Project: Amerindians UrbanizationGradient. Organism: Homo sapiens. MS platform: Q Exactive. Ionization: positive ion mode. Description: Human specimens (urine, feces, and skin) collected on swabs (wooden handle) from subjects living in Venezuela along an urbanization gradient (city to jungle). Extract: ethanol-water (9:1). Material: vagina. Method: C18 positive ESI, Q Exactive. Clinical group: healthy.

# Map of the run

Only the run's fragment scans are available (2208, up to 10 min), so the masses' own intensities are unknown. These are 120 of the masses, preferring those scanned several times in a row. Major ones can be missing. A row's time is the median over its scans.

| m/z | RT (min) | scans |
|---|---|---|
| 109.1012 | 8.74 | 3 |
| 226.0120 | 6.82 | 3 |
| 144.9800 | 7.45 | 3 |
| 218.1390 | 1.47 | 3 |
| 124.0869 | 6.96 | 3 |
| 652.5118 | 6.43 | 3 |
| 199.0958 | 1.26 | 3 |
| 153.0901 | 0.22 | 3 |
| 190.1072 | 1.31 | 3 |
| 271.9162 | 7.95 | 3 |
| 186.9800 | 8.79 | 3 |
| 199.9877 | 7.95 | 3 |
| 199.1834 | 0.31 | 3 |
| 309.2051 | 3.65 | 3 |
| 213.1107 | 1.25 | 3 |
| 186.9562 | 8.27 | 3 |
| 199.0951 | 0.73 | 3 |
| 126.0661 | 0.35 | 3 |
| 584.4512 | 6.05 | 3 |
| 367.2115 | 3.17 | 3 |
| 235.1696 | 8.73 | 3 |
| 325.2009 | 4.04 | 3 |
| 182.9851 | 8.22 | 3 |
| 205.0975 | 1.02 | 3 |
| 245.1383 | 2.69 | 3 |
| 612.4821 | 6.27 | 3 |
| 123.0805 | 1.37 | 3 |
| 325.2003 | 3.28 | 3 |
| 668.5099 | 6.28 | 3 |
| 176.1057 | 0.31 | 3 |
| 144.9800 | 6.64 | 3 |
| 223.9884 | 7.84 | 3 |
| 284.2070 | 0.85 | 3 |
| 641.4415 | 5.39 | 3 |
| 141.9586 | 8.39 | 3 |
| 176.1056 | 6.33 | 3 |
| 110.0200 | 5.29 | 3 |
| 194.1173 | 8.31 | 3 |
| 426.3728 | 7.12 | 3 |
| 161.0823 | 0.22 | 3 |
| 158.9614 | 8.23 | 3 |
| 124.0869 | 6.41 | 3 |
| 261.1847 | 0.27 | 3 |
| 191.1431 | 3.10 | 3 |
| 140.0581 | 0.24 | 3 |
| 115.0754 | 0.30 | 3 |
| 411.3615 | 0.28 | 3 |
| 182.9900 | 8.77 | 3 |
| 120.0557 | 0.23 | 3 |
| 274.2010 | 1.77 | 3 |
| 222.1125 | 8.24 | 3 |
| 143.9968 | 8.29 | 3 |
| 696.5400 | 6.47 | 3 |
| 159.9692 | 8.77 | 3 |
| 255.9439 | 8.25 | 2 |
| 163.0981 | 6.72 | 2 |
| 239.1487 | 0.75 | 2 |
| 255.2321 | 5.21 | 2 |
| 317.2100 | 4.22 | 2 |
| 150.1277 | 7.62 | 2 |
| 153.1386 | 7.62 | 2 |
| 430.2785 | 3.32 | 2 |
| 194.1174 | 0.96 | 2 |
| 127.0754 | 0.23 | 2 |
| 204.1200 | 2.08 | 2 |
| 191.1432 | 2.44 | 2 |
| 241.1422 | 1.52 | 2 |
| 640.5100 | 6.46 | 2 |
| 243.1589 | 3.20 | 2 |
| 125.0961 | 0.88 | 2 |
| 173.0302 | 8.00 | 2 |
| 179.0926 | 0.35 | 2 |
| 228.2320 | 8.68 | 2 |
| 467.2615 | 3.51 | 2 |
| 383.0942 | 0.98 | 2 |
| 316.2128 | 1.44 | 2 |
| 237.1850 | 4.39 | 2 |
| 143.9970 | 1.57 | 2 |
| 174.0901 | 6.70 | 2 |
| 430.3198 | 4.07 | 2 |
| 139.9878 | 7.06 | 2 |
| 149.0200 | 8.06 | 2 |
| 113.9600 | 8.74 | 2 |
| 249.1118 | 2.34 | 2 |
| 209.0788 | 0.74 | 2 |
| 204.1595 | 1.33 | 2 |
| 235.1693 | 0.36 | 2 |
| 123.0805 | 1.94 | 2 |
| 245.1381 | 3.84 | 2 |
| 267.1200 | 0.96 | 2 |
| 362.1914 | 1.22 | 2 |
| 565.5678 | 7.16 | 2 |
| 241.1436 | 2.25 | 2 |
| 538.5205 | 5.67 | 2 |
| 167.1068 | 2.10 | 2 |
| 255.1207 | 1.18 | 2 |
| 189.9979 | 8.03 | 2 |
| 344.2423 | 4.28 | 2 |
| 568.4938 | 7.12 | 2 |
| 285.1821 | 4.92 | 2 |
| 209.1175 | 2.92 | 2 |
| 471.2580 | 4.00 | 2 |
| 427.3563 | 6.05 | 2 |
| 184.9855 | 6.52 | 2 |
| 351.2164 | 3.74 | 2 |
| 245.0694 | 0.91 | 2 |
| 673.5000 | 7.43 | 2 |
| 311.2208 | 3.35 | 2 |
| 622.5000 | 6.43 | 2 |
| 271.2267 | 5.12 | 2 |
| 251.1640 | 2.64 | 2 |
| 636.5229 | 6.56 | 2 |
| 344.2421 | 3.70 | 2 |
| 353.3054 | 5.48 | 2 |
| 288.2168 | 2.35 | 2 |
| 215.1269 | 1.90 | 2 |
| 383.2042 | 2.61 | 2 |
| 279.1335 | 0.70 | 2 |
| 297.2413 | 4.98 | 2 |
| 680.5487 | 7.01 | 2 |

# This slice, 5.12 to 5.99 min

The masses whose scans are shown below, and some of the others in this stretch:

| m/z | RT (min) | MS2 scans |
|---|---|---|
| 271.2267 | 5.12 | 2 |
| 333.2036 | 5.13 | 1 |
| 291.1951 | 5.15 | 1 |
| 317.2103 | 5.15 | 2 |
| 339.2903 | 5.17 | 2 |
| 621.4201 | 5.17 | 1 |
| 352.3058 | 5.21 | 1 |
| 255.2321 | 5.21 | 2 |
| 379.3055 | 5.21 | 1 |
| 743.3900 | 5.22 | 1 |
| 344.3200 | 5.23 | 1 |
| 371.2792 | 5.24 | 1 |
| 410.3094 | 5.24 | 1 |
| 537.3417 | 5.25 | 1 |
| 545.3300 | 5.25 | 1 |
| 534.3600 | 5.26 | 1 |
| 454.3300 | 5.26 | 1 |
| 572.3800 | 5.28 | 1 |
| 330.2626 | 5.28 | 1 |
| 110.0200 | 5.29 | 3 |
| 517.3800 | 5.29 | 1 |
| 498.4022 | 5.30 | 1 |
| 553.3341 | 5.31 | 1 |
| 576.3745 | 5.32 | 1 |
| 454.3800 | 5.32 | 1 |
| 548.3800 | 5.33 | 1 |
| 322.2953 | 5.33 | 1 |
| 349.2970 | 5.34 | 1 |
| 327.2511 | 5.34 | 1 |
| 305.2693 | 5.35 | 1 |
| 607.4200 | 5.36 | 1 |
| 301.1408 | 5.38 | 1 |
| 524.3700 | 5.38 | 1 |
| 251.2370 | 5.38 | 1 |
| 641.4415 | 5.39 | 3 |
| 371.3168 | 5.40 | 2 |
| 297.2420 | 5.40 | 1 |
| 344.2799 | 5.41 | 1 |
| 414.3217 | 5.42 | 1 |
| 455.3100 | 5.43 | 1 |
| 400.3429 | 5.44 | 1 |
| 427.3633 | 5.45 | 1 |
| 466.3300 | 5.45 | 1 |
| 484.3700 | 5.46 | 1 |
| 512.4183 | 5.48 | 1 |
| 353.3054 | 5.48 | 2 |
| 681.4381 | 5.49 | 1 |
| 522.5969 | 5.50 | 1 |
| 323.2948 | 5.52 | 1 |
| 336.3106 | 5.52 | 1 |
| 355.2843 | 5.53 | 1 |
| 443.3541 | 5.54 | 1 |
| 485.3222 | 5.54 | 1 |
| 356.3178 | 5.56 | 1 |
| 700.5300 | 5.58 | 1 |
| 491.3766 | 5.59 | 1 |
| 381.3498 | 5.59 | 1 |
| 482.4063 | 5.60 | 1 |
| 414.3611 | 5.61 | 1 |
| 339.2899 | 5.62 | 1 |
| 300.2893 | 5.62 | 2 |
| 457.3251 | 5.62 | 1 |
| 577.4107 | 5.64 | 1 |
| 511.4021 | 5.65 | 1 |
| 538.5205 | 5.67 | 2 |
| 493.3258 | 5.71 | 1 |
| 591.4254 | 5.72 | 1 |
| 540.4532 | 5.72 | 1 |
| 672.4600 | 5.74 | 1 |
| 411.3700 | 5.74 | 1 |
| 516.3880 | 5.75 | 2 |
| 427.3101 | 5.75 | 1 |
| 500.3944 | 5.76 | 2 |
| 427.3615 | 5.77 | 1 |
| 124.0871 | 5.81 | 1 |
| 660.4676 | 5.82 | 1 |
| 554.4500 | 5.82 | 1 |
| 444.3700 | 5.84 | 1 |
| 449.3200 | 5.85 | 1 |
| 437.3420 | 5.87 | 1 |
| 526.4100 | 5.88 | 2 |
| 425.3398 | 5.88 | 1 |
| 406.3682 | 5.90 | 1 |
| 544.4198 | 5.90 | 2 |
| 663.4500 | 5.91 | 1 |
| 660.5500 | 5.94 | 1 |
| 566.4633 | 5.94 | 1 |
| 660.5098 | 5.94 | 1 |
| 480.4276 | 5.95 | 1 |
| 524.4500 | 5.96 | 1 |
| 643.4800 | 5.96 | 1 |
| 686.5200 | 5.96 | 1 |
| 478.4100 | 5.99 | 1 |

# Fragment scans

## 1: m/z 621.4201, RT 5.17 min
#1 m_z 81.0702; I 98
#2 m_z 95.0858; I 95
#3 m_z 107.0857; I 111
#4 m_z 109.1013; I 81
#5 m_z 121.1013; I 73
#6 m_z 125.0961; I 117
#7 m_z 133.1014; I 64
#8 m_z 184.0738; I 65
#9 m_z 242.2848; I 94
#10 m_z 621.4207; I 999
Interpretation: Small ions: 109.1013 C8H13+, 107.0857 C8H11+, 95.0858 C7H11+, 81.0702 C6H9+. Ranked ion formulas (unconfirmed): C32H61O11+, score 0.49. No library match.

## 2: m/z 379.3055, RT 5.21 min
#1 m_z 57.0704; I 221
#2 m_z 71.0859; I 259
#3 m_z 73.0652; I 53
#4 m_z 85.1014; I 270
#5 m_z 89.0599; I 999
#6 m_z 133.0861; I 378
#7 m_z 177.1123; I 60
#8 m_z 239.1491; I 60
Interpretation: [M+H]+ of C20H42O6; a weak lead is 2-[2-[2-[2-(2-decoxyethoxy)ethoxy]ethoxy]ethoxy]ethanol, CCCCCCCCCCOCCOCCOCCOCCOCCO or something close to it. Likely class: Organooxygen compounds.
Peak formulas, by exact mass:
- 57.0704 = C4H9+
- 71.0859 = C5H11+
- 73.0652 = C4H9O+
- 85.1014 = C6H13+
- 89.0599 = C4H9O2+
- 177.1123 = C8H17O4+
- 239.1491 = C10H23O6+ (loss of C10H20)

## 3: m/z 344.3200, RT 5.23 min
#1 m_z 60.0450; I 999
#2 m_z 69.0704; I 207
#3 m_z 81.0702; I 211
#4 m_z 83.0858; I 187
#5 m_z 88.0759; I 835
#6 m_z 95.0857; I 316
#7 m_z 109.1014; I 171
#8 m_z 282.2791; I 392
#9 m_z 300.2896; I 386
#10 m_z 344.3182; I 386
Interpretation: Small ions: 109.1014 C8H13+, 95.0857 C7H11+, 88.0759 C4H10NO+, 83.0858 C6H11+, 81.0702 C6H9+, 69.0704 C5H9+, 60.0450 C2H6NO+. No confident formula. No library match.

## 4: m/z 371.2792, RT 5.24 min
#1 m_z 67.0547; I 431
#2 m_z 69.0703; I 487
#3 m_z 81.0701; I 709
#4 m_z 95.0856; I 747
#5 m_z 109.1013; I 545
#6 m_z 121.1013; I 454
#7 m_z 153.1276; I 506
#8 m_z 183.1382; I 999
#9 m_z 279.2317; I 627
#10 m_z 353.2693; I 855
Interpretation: A weak lead: MG 18:2;O, C21H38O5, [M+H]+.
Peak formulas, by exact mass:
- 67.0547 = C5H7+
- 69.0703 = C5H9+
- 81.0701 = C6H9+
- 95.0856 = C7H11+
- 109.1013 = C8H13+
- 153.1276 = C10H17O+
- 183.1382 = C11H19O2+ (loss of C10H20O3)
- 279.2317 = C18H31O2+ (loss of C3H8O3)
- 353.2693 = C21H37O4+ (loss of H2O)

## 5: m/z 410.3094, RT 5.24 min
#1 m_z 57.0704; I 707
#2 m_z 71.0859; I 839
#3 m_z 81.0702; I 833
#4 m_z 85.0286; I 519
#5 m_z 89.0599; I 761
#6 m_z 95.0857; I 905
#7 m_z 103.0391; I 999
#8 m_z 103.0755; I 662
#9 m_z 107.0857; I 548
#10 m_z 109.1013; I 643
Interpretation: Ion C20H44NO7+, likely [M+NH4]+ of C20H40O7; structure open. This scan alone may not settle the call.
Peak formulas, by exact mass:
- 57.0704 = C4H9+
- 71.0859 = C5H11+
- 81.0702 = C6H9+
- 85.0286 = C4H5O2+
- 89.0599 = C4H9O2+
- 95.0857 = C7H11+
- 103.0391 = C4H7O3+
- 103.0755 = C5H11O2+
- 107.0857 = C8H11+
- 109.1013 = C8H13+
Candidates for C20H40O7 [M+NH4]+, with the chance of each:
- 2-[2-[2-[2-(2-decoxyethoxy)ethoxy]ethoxy]ethoxy]acetic acid, CCCCCCCCCCOCCOCCOCCOCCOCC(=O)O 22%
- other 78%

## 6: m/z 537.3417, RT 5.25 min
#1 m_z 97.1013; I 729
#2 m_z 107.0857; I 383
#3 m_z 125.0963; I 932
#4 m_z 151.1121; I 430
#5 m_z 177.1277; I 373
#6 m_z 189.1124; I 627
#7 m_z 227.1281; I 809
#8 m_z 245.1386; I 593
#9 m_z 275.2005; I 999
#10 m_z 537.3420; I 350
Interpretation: Ranked ion formulas (unconfirmed): C30H49O8+, score 0.78. The first would be C30H48O8 as [M+H]+. Under C30H49O8+: assigned ions: 275.2005 C18H27O2+, 245.1386 C12H21O5+, 227.1281 C12H19O4+, 189.1124 C9H17O4+, 177.1277 C12H17O+, 151.1121 C10H15O+, 107.0857 C8H11+, 97.1013 C7H13+. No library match.

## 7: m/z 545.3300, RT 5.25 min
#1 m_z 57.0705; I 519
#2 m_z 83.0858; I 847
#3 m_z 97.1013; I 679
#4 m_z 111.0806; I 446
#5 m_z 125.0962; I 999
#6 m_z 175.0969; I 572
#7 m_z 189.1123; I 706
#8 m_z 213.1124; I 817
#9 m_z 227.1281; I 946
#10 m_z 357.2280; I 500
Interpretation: Best ion formula, uncertain: C28H49O10+.
Peak formulas, by exact mass:
- 57.0705 = C4H9+
- 83.0858 = C6H11+
- 97.1013 = C7H13+
- 111.0806 = C7H11O+
- 175.0969 = C8H15O4+
- 189.1123 = C9H17O4+
- 213.1124 = C11H17O4+
- 227.1281 = C12H19O4+
- 357.2280 = C19H33O6+ (loss of C9H16O4)

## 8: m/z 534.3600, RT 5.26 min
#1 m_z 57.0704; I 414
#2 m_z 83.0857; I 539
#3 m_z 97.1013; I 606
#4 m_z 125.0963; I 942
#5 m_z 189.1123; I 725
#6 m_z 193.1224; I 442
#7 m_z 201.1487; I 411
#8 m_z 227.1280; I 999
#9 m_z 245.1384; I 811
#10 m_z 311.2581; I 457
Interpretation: Ion C27H52NO9+, likely [M+NH4]+ of C27H48O9; structure open. This scan alone may not settle the call.
Peak formulas, by exact mass:
- 57.0704 = C4H9+
- 83.0857 = C6H11+
- 97.1013 = C7H13+
- 189.1123 = C9H17O4+
- 193.1224 = C12H17O2+
- 201.1487 = C11H21O3+
- 227.1280 = C12H19O4+
- 245.1384 = C12H21O5+
- 311.2581 = C19H35O3+

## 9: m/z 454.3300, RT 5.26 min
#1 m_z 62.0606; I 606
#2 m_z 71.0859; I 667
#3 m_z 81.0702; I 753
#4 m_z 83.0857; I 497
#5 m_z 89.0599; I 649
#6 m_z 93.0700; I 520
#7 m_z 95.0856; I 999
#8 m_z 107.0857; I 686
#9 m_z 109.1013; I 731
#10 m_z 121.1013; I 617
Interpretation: Small ions: 109.1013 C8H13+, 107.0857 C8H11+, 95.0856 C7H11+, 93.0700 C7H9+, 89.0599 C4H9O2+, 83.0857 C6H11+, 81.0702 C6H9+, 71.0859 C5H11+, 62.0606 C2H8NO+. Ranked ion formulas (unconfirmed): C22H49NO6P+, score 0.18. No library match.

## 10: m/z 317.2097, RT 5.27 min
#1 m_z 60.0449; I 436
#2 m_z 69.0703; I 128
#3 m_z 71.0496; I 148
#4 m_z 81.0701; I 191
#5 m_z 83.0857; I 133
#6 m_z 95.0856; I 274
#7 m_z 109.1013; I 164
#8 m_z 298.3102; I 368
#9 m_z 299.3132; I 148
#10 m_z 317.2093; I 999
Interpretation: Best ion formula, uncertain: C18H30NaO3+.
Peak formulas, by exact mass:
- 69.0703 = C5H9+
- 71.0496 = C4H7O+
- 81.0701 = C6H9+
- 83.0857 = C6H11+
- 95.0856 = C7H11+
- 109.1013 = C8H13+
- 317.2093 = precursor

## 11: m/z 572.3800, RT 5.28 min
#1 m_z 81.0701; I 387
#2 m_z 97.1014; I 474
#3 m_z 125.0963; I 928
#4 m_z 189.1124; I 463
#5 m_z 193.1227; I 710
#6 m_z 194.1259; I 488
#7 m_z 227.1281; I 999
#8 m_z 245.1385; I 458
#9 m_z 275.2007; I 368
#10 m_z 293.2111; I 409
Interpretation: Ion C30H54NO9+, likely [M+NH4]+ of C30H50O9; structure open. This scan alone may not settle the call.
Peak formulas, by exact mass:
- 81.0701 = C6H9+
- 97.1014 = C7H13+
- 189.1124 = C9H17O4+
- 193.1227 = C12H17O2+
- 227.1281 = C12H19O4+
- 245.1385 = C12H21O5+
- 275.2007 = C18H27O2+
- 293.2111 = C18H29O3+

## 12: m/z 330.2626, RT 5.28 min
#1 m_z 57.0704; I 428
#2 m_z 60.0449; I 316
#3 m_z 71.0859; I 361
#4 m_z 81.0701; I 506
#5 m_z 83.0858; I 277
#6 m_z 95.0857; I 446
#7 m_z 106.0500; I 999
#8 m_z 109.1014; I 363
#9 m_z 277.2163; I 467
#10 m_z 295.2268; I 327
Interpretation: Composition C18H36NO4+; not identified further. This scan alone may not settle the call.
Peak formulas, by exact mass:
- 57.0704 = C4H9+
- 71.0859 = C5H11+
- 81.0701 = C6H9+
- 83.0858 = C6H11+
- 95.0857 = C7H11+
- 109.1014 = C8H13+
- 277.2163 = C18H29O2+ (loss of 2 H2O + NH3)
- 295.2268 = C18H31O3+ (loss of H2O + NH3)

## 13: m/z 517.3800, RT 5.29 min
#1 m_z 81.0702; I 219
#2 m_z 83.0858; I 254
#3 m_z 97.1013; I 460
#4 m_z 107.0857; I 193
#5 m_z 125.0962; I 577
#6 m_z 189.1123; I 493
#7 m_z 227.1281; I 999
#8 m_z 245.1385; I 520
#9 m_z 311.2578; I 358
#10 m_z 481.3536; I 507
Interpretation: Small ions: 107.0857 C8H11+, 97.1013 C7H13+, 83.0858 C6H11+, 81.0702 C6H9+. No confident formula. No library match.

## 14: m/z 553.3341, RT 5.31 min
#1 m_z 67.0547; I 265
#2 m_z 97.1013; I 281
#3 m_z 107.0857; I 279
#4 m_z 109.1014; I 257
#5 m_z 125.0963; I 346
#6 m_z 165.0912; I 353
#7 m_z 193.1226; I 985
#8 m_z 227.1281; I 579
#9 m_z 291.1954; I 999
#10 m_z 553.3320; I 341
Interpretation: Best ion formula, uncertain: C28H50NaO9+.
Peak formulas, by exact mass:
- 67.0547 = C5H7+
- 97.1013 = C7H13+
- 107.0857 = C8H11+
- 109.1014 = C8H13+
- 165.0912 = C10H13O2+
- 193.1226 = C12H17O2+
- 227.1281 = C12H19O4+
- 553.3320 = precursor

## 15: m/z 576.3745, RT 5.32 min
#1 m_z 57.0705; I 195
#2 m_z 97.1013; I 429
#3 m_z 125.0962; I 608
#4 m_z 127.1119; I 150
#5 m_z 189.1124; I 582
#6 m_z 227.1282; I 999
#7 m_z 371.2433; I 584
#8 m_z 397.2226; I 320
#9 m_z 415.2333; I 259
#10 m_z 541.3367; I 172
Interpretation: Best ion formula, uncertain: C29H54NO10+.
Peak formulas, by exact mass:
- 57.0705 = C4H9+
- 97.1013 = C7H13+
- 127.1119 = C8H15O+
- 189.1124 = C9H17O4+
- 227.1282 = C12H19O4+
- 371.2433 = C20H35O6+
- 415.2333 = C21H35O8+ (loss of C8H19NO2)
- 541.3367 = C29H49O9+ (loss of H2O + NH3)

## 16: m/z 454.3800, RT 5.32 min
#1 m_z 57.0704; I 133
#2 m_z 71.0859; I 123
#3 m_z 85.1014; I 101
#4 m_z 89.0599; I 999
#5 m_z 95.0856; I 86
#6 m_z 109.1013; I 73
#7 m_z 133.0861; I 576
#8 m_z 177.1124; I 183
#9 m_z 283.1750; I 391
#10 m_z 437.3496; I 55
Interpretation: Small ions: 109.1013 C8H13+, 95.0856 C7H11+, 89.0599 C4H9O2+, 85.1014 C6H13+, 71.0859 C5H11+, 57.0704 C4H9+. No confident formula. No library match.

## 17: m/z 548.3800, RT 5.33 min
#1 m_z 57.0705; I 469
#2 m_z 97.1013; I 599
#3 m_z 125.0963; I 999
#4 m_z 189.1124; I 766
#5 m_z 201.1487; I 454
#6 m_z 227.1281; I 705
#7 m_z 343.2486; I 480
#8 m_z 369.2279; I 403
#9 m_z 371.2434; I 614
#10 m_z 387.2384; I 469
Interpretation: Best ion formula, uncertain: C28H54NO9+.
Peak formulas, by exact mass:
- 57.0705 = C4H9+
- 97.1013 = C7H13+
- 189.1124 = C9H17O4+
- 201.1487 = C11H21O3+
- 227.1281 = C12H19O4+
- 343.2486 = C19H35O5+
- 371.2434 = C20H35O6+ (loss of C8H19NO3)
- 387.2384 = C20H35O7+ (loss of C8H19NO2)

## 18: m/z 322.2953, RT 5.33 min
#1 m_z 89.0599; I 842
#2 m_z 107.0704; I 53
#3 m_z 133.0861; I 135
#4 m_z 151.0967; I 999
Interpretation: [M+NH4]+ of C17H36O4; probably 2-[2-(2-undecoxyethoxy)ethoxy]ethanol, CCCCCCCCCCCOCCOCCOCCO or a near isomer. Likely class: Organooxygen compounds.
Peak formulas, by exact mass:
- 107.0704 = C4H11O3+
- 151.0967 = C6H15O4+ (loss of C11H25N)

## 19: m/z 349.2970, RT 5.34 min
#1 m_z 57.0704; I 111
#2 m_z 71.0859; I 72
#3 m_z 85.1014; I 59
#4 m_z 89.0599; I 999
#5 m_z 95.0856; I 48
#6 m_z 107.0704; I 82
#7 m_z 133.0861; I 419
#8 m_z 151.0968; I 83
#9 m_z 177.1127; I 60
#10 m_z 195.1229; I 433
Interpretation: [M+H]+ of C19H40O5; a weak lead is 2-[2-[2-(2-undecoxyethoxy)ethoxy]ethoxy]ethanol, CCCCCCCCCCCOCCOCCOCCOCCO or something close to it. Likely class: Organooxygen compounds.
Peak formulas, by exact mass:
- 57.0704 = C4H9+
- 71.0859 = C5H11+
- 85.1014 = C6H13+
- 95.0856 = C7H11+
- 107.0704 = C4H11O3+
- 151.0968 = C6H15O4+ (loss of C13H26O)
- 195.1229 = C8H19O5+ (loss of C11H22)

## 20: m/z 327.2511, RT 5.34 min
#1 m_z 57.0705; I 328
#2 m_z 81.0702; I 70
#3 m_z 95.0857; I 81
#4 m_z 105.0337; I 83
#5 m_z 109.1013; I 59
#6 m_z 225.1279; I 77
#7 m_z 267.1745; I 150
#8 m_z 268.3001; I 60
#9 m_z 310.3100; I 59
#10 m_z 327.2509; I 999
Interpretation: Elutes with scan 18, and together they fit one molecule, C17H36O4, as [M+NH4]+ there and [M+Na]+ here. Going by this scan only: Best ion formula, uncertain: C19H35O4+. This scan alone may not settle the call.
Peak formulas, by exact mass:
- 57.0705 = C4H9+
- 81.0702 = C6H9+
- 95.0857 = C7H11+
- 105.0337 = C7H5O+
- 109.1013 = C8H13+
- 327.2509 = precursor

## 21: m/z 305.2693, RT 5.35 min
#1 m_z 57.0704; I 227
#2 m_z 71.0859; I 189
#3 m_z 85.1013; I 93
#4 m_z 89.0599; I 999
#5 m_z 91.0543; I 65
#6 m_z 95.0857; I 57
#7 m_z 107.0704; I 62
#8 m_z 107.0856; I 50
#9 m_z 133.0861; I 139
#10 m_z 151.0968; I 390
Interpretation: Appears at about the same time as scan 18, and the two masses fit one molecule, C17H36O4, as [M+NH4]+ there and [M+H]+ here. [M+H]+ of C17H36O4; a weak lead is 2-[2-(2-undecoxyethoxy)ethoxy]ethanol, CCCCCCCCCCCOCCOCCOCCO or something close to it. Likely class: Organooxygen compounds.
Peak formulas, by exact mass:
- 57.0704 = C4H9+
- 71.0859 = C5H11+
- 85.1013 = C6H13+
- 91.0543 = C7H7+
- 95.0857 = C7H11+
- 107.0704 = C4H11O3+ (loss of C13H26O)
- 107.0856 = C8H11+
- 151.0968 = C6H15O4+ (loss of C11H22)

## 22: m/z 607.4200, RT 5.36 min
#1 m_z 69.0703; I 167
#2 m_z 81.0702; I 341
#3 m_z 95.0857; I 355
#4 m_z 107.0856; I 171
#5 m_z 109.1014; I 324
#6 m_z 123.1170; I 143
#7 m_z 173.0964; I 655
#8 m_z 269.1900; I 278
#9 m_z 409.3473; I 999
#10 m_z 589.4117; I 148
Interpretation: Ion C35H59O8+, likely [M+H]+ of C35H58O8; structure open.
Peak formulas, by exact mass:
- 69.0703 = C5H9+
- 81.0702 = C6H9+
- 95.0857 = C7H11+
- 107.0856 = C8H11+
- 109.1014 = C8H13+
- 123.1170 = C9H15+
- 173.0964 = C12H13O+
- 269.1900 = C19H25O+
- 409.3473 = C29H45O+ (loss of C6H14O7)
- 589.4117 = C35H57O7+ (loss of H2O)

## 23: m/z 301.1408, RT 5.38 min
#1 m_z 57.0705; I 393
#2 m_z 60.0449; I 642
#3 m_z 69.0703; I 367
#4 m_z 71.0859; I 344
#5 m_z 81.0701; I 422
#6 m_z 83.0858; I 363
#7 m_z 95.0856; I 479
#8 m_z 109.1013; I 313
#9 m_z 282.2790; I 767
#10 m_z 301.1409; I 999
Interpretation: Ion C16H22NaO4+, likely [M+Na]+ of C16H22O4; structure open. This scan alone may not settle the call.
Peak formulas, by exact mass:
- 57.0705 = C4H9+
- 69.0703 = C5H9+
- 71.0859 = C5H11+
- 81.0701 = C6H9+
- 83.0858 = C6H11+
- 95.0856 = C7H11+
- 109.1013 = C8H13+ (loss of C8H9NaO4)
- 301.1409 = precursor

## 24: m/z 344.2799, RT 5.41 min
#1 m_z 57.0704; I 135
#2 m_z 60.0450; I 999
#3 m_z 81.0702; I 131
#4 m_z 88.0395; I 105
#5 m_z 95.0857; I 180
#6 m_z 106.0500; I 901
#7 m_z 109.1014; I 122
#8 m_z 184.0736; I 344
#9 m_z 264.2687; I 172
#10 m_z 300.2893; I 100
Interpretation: Small ions: 109.1014 C8H13+, 106.0500 C3H8NO3+, 95.0857 C7H11+, 88.0395 C3H6NO2+, 81.0702 C6H9+, 60.0450 C2H6NO+, 57.0704 C4H9+. No confident formula. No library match.

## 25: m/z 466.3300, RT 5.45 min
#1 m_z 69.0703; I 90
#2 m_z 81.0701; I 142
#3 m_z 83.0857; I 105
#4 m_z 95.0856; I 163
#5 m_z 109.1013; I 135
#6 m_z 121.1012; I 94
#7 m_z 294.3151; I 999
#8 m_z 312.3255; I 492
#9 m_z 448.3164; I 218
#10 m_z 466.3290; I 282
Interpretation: Ion C23H49NO6P+, likely [M+H]+ of C23H48NO6P; structure open. Likely class: Glycerophospholipids.
Peak formulas, by exact mass:
- 69.0703 = C5H9+
- 81.0701 = C6H9+
- 83.0857 = C6H11+
- 95.0856 = C7H11+
- 109.1013 = C8H13+
- 294.3151 = C20H40N+ (loss of C3H9O6P)
- 312.3255 = C20H42NO+ (loss of C3H7O5P)
- 448.3164 = C23H47NO5P+ (loss of H2O)
- 466.3290 = precursor

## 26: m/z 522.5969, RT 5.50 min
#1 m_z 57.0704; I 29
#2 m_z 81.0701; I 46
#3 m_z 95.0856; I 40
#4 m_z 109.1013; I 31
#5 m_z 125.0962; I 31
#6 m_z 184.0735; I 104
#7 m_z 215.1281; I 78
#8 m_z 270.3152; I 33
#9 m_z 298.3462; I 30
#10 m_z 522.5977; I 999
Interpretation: Small ions: 109.1013 C8H13+, 95.0856 C7H11+, 81.0701 C6H9+, 57.0704 C4H9+. No confident formula. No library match.

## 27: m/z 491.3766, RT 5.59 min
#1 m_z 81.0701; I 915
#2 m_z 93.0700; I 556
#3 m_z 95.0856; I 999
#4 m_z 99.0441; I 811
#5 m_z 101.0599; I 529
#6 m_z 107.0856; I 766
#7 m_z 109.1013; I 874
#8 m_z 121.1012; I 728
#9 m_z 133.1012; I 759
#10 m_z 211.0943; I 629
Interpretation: Best ion formula, uncertain: C30H51O5+. This scan alone may not settle the call.
Peak formulas, by exact mass:
- 81.0701 = C6H9+
- 93.0700 = C7H9+
- 95.0856 = C7H11+
- 99.0441 = C5H7O2+
- 101.0599 = C5H9O2+
- 107.0856 = C8H11+
- 109.1013 = C8H13+

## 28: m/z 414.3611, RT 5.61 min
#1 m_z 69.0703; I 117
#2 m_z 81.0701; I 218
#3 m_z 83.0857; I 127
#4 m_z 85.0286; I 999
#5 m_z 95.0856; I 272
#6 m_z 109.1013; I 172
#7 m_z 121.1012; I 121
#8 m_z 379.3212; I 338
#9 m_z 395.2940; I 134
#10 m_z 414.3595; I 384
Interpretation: Best ion formula, uncertain: C24H48NO4+. This scan alone may not settle the call.
Peak formulas, by exact mass:
- 69.0703 = C5H9+
- 81.0701 = C6H9+
- 83.0857 = C6H11+
- 85.0286 = C4H5O2+
- 95.0856 = C7H11+
- 109.1013 = C8H13+
- 379.3212 = C24H43O3+ (loss of H2O + NH3)
- 414.3595 = precursor

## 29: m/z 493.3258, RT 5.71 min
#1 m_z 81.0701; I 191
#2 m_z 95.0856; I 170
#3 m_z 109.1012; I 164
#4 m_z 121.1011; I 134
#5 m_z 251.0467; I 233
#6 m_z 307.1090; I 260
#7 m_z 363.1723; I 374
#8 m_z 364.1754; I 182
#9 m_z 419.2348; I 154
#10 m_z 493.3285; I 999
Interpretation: Best ion formula, uncertain: C30H46NaO4+.
Peak formulas, by exact mass:
- 81.0701 = C6H9+
- 95.0856 = C7H11+
- 109.1012 = C8H13+
- 493.3285 = precursor

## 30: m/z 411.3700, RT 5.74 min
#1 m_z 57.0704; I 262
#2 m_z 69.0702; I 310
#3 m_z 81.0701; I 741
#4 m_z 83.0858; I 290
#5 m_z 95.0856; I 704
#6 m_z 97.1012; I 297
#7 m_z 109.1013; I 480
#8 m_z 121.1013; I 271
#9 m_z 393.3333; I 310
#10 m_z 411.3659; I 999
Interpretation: Small ions: 109.1013 C8H13+, 97.1012 C7H13+, 95.0856 C7H11+, 83.0858 C6H11+, 81.0701 C6H9+, 69.0702 C5H9+, 57.0704 C4H9+. Ranked ion formulas (unconfirmed): C23H47N4O2+, score 0.18. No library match.

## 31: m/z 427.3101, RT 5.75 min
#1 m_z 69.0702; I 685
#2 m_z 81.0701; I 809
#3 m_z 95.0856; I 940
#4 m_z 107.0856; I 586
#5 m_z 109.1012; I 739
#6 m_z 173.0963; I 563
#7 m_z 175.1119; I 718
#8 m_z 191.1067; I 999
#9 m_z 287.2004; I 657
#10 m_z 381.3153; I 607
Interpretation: Small ions: 109.1012 C8H13+, 107.0856 C8H11+, 95.0856 C7H11+, 81.0701 C6H9+, 69.0702 C5H9+. No confident formula. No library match.

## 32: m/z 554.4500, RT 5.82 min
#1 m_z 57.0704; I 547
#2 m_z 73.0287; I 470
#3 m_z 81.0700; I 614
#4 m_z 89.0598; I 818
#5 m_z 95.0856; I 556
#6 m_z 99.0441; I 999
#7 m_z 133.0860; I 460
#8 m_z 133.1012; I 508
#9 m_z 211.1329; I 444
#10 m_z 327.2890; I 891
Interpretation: Small ions: 95.0856 C7H11+, 89.0598 C4H9O2+, 81.0700 C6H9+, 73.0287 C3H5O2+, 57.0704 C4H9+. No confident formula. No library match.

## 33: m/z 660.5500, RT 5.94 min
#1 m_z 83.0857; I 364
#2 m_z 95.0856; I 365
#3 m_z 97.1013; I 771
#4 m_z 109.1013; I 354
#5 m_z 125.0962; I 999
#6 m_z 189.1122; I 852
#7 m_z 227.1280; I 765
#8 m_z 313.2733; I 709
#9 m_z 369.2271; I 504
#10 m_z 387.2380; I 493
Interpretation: Small ions: 109.1013 C8H13+, 97.1013 C7H13+, 95.0856 C7H11+, 83.0857 C6H11+. No confident formula. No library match.

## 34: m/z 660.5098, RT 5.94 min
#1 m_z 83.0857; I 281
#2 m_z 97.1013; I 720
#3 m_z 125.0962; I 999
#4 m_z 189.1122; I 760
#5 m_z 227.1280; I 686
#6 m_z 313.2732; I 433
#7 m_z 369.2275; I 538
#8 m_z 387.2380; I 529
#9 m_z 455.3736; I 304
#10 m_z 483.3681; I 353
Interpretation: Best ion formula, uncertain: C36H70NO9+. This scan alone may not settle the call.
Peak formulas, by exact mass:
- 83.0857 = C6H11+
- 97.1013 = C7H13+
- 189.1122 = C9H17O4+
- 227.1280 = C12H19O4+
- 313.2732 = C19H37O3+
- 387.2380 = C20H35O7+
- 455.3736 = C27H51O5+
- 483.3681 = C28H51O6+ (loss of C8H19NO3)

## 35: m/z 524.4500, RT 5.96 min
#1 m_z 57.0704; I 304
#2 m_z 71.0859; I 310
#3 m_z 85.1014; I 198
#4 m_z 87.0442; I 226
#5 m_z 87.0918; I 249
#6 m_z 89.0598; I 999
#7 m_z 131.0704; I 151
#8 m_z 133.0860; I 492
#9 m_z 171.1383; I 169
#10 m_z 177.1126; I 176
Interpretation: Ion C28H62NO7+, likely [M+NH4]+ of C28H58O7; structure open. Likely class: Organooxygen compounds. This scan alone may not settle the call.
Peak formulas, by exact mass:
- 57.0704 = C4H9+
- 71.0859 = C5H11+
- 85.1014 = C6H13+
- 87.0442 = C4H7O2+
- 131.0704 = C6H11O3+
- 171.1383 = C10H19O2+
Candidates for C28H58O7 [M+NH4]+, with the chance of each:
- CCCCCCCCCCCCCCCCOCCOCCOCCOCCOCCOCCO 39%
- other 61%

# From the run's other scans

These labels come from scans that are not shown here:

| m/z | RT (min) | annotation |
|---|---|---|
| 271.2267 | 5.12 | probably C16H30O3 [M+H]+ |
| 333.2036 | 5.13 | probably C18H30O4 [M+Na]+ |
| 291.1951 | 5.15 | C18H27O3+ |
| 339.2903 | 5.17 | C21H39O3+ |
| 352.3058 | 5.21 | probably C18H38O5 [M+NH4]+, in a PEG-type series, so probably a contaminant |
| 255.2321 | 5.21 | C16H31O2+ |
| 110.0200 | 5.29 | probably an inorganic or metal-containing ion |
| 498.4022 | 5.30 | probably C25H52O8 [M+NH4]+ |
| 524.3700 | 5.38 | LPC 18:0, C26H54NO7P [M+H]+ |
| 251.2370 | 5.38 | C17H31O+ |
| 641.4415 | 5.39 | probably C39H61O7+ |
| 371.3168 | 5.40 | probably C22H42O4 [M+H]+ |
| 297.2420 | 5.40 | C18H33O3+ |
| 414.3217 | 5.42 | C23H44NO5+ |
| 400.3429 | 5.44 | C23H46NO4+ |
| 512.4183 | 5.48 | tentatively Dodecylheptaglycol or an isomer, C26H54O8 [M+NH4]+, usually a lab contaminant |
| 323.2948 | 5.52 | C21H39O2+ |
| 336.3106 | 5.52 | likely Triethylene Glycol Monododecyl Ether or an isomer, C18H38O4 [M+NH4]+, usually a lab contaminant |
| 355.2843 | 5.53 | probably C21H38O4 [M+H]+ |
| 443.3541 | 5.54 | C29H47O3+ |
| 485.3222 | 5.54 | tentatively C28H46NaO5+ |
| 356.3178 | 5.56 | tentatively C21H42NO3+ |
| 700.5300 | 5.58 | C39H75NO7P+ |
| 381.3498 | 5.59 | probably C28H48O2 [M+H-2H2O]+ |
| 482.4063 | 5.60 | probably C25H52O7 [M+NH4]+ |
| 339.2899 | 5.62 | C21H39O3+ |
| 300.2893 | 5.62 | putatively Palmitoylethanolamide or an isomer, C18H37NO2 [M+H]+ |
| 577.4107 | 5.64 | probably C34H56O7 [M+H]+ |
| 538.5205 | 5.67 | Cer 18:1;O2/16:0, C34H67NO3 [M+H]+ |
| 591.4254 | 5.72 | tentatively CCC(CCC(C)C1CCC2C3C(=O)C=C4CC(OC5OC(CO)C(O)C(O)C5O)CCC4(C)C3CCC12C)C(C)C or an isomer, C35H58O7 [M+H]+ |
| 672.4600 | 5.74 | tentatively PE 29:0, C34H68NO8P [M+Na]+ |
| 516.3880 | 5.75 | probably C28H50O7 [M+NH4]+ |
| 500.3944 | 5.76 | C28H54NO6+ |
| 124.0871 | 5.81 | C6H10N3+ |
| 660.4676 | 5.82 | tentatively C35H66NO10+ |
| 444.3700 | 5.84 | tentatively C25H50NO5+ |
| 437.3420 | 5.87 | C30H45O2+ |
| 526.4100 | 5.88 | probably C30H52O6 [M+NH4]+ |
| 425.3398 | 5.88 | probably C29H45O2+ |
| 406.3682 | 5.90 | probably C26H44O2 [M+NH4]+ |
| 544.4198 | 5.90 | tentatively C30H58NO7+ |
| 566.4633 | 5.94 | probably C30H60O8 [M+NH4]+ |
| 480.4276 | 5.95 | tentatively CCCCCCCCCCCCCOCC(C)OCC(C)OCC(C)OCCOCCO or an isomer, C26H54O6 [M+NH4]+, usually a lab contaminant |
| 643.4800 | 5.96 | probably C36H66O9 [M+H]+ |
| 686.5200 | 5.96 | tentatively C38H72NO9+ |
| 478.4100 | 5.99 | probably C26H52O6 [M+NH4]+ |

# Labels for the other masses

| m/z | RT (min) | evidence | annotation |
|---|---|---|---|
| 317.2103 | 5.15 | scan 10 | tentatively C18H30NaO3+ |
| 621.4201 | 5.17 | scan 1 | unknown |
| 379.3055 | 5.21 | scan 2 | tentatively 2-[2-[2-[2-(2-decoxyethoxy)ethoxy]ethoxy]ethoxy]ethanol or an isomer, C20H42O6 [M+H]+, usually a lab contaminant |
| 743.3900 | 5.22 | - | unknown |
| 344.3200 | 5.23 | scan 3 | unknown |
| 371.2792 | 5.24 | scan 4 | tentatively MG 18:2;O, C21H38O5 [M+H]+ |
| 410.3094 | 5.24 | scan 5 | probably C20H40O7 [M+NH4]+ |
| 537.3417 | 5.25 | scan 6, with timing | probably [M+H-H2O]+ of the molecule that gives 572.3800 (C30H50O9) |
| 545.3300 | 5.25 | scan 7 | tentatively C28H49O10+ |
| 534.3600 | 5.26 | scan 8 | probably C27H48O9 [M+NH4]+ |
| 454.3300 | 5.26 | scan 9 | unknown |
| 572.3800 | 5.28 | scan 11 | probably C30H50O9 [M+NH4]+ |
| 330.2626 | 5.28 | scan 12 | probably C18H36NO4+ |
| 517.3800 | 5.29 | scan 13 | unknown |
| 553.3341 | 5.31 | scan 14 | tentatively C28H50NaO9+ |
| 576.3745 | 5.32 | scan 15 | tentatively C29H54NO10+ |
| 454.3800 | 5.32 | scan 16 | unknown |
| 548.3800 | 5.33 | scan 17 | tentatively C28H54NO9+ |
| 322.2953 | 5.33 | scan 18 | likely 2-[2-(2-undecoxyethoxy)ethoxy]ethanol or an isomer, C17H36O4 [M+NH4]+, usually a lab contaminant |
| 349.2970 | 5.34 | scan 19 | tentatively 2-[2-[2-(2-undecoxyethoxy)ethoxy]ethoxy]ethanol or an isomer, C19H40O5 [M+H]+, usually a lab contaminant |
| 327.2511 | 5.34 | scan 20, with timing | tentatively C19H35O4+, though it may just be [M+Na]+ of the molecule that gives 322.2953 (likely 2-[2-(2-undecoxyethoxy)ethoxy]ethanol or an isomer), usually a lab contaminant |
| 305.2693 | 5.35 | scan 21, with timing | probably [M+H]+ of the molecule that gives 322.2953 (likely 2-[2-(2-undecoxyethoxy)ethoxy]ethanol or an isomer), usually a lab contaminant |
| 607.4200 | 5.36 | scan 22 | probably C35H58O8 [M+H]+ |
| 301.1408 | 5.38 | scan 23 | probably C16H22O4 [M+Na]+ |
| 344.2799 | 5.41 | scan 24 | unknown |
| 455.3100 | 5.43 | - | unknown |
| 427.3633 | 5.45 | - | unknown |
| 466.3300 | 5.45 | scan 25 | probably C23H48NO6P [M+H]+ |
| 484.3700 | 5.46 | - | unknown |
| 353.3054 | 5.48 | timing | probably [M+H-H2O]+ of the molecule that gives 371.3168 (C22H42O4) |
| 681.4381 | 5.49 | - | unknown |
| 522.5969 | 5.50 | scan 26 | unknown |
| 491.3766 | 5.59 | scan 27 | tentatively C30H51O5+ |
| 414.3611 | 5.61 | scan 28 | tentatively C24H48NO4+ |
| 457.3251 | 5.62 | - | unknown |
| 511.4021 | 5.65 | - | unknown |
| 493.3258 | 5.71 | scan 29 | tentatively C30H46NaO4+ |
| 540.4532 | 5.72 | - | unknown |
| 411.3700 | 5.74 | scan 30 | unknown |
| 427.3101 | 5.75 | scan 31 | unknown |
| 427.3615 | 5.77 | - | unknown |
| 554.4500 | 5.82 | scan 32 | unknown |
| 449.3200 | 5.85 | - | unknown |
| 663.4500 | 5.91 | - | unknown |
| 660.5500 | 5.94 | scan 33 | unknown |
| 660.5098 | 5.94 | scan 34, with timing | probably [M+NH4]+ of the molecule that gives 643.4800 (C36H66O9) |
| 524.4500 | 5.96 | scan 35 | probably C28H58O7 [M+NH4]+ |

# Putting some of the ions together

- At 5.28 min, 2 masses probably come from one molecule, C30H50O9: 572.3800 [M+NH4]+ and 537.3417 [M+H-H2O]+.
- At 5.33 min, 2 masses probably come from one molecule, likely 2-[2-(2-undecoxyethoxy)ethoxy]ethanol or an isomer (C17H36O4), usually a lab contaminant: 322.2953 [M+NH4]+ and 305.2693 [M+H]+.
- At 5.40 min, 2 masses probably come from one molecule, C22H42O4: 371.3168 [M+H]+ and 353.3054 [M+H-H2O]+.
- At 5.96 min, 2 masses probably come from one molecule, C36H66O9: 643.4800 [M+H]+ and 660.5098 [M+NH4]+.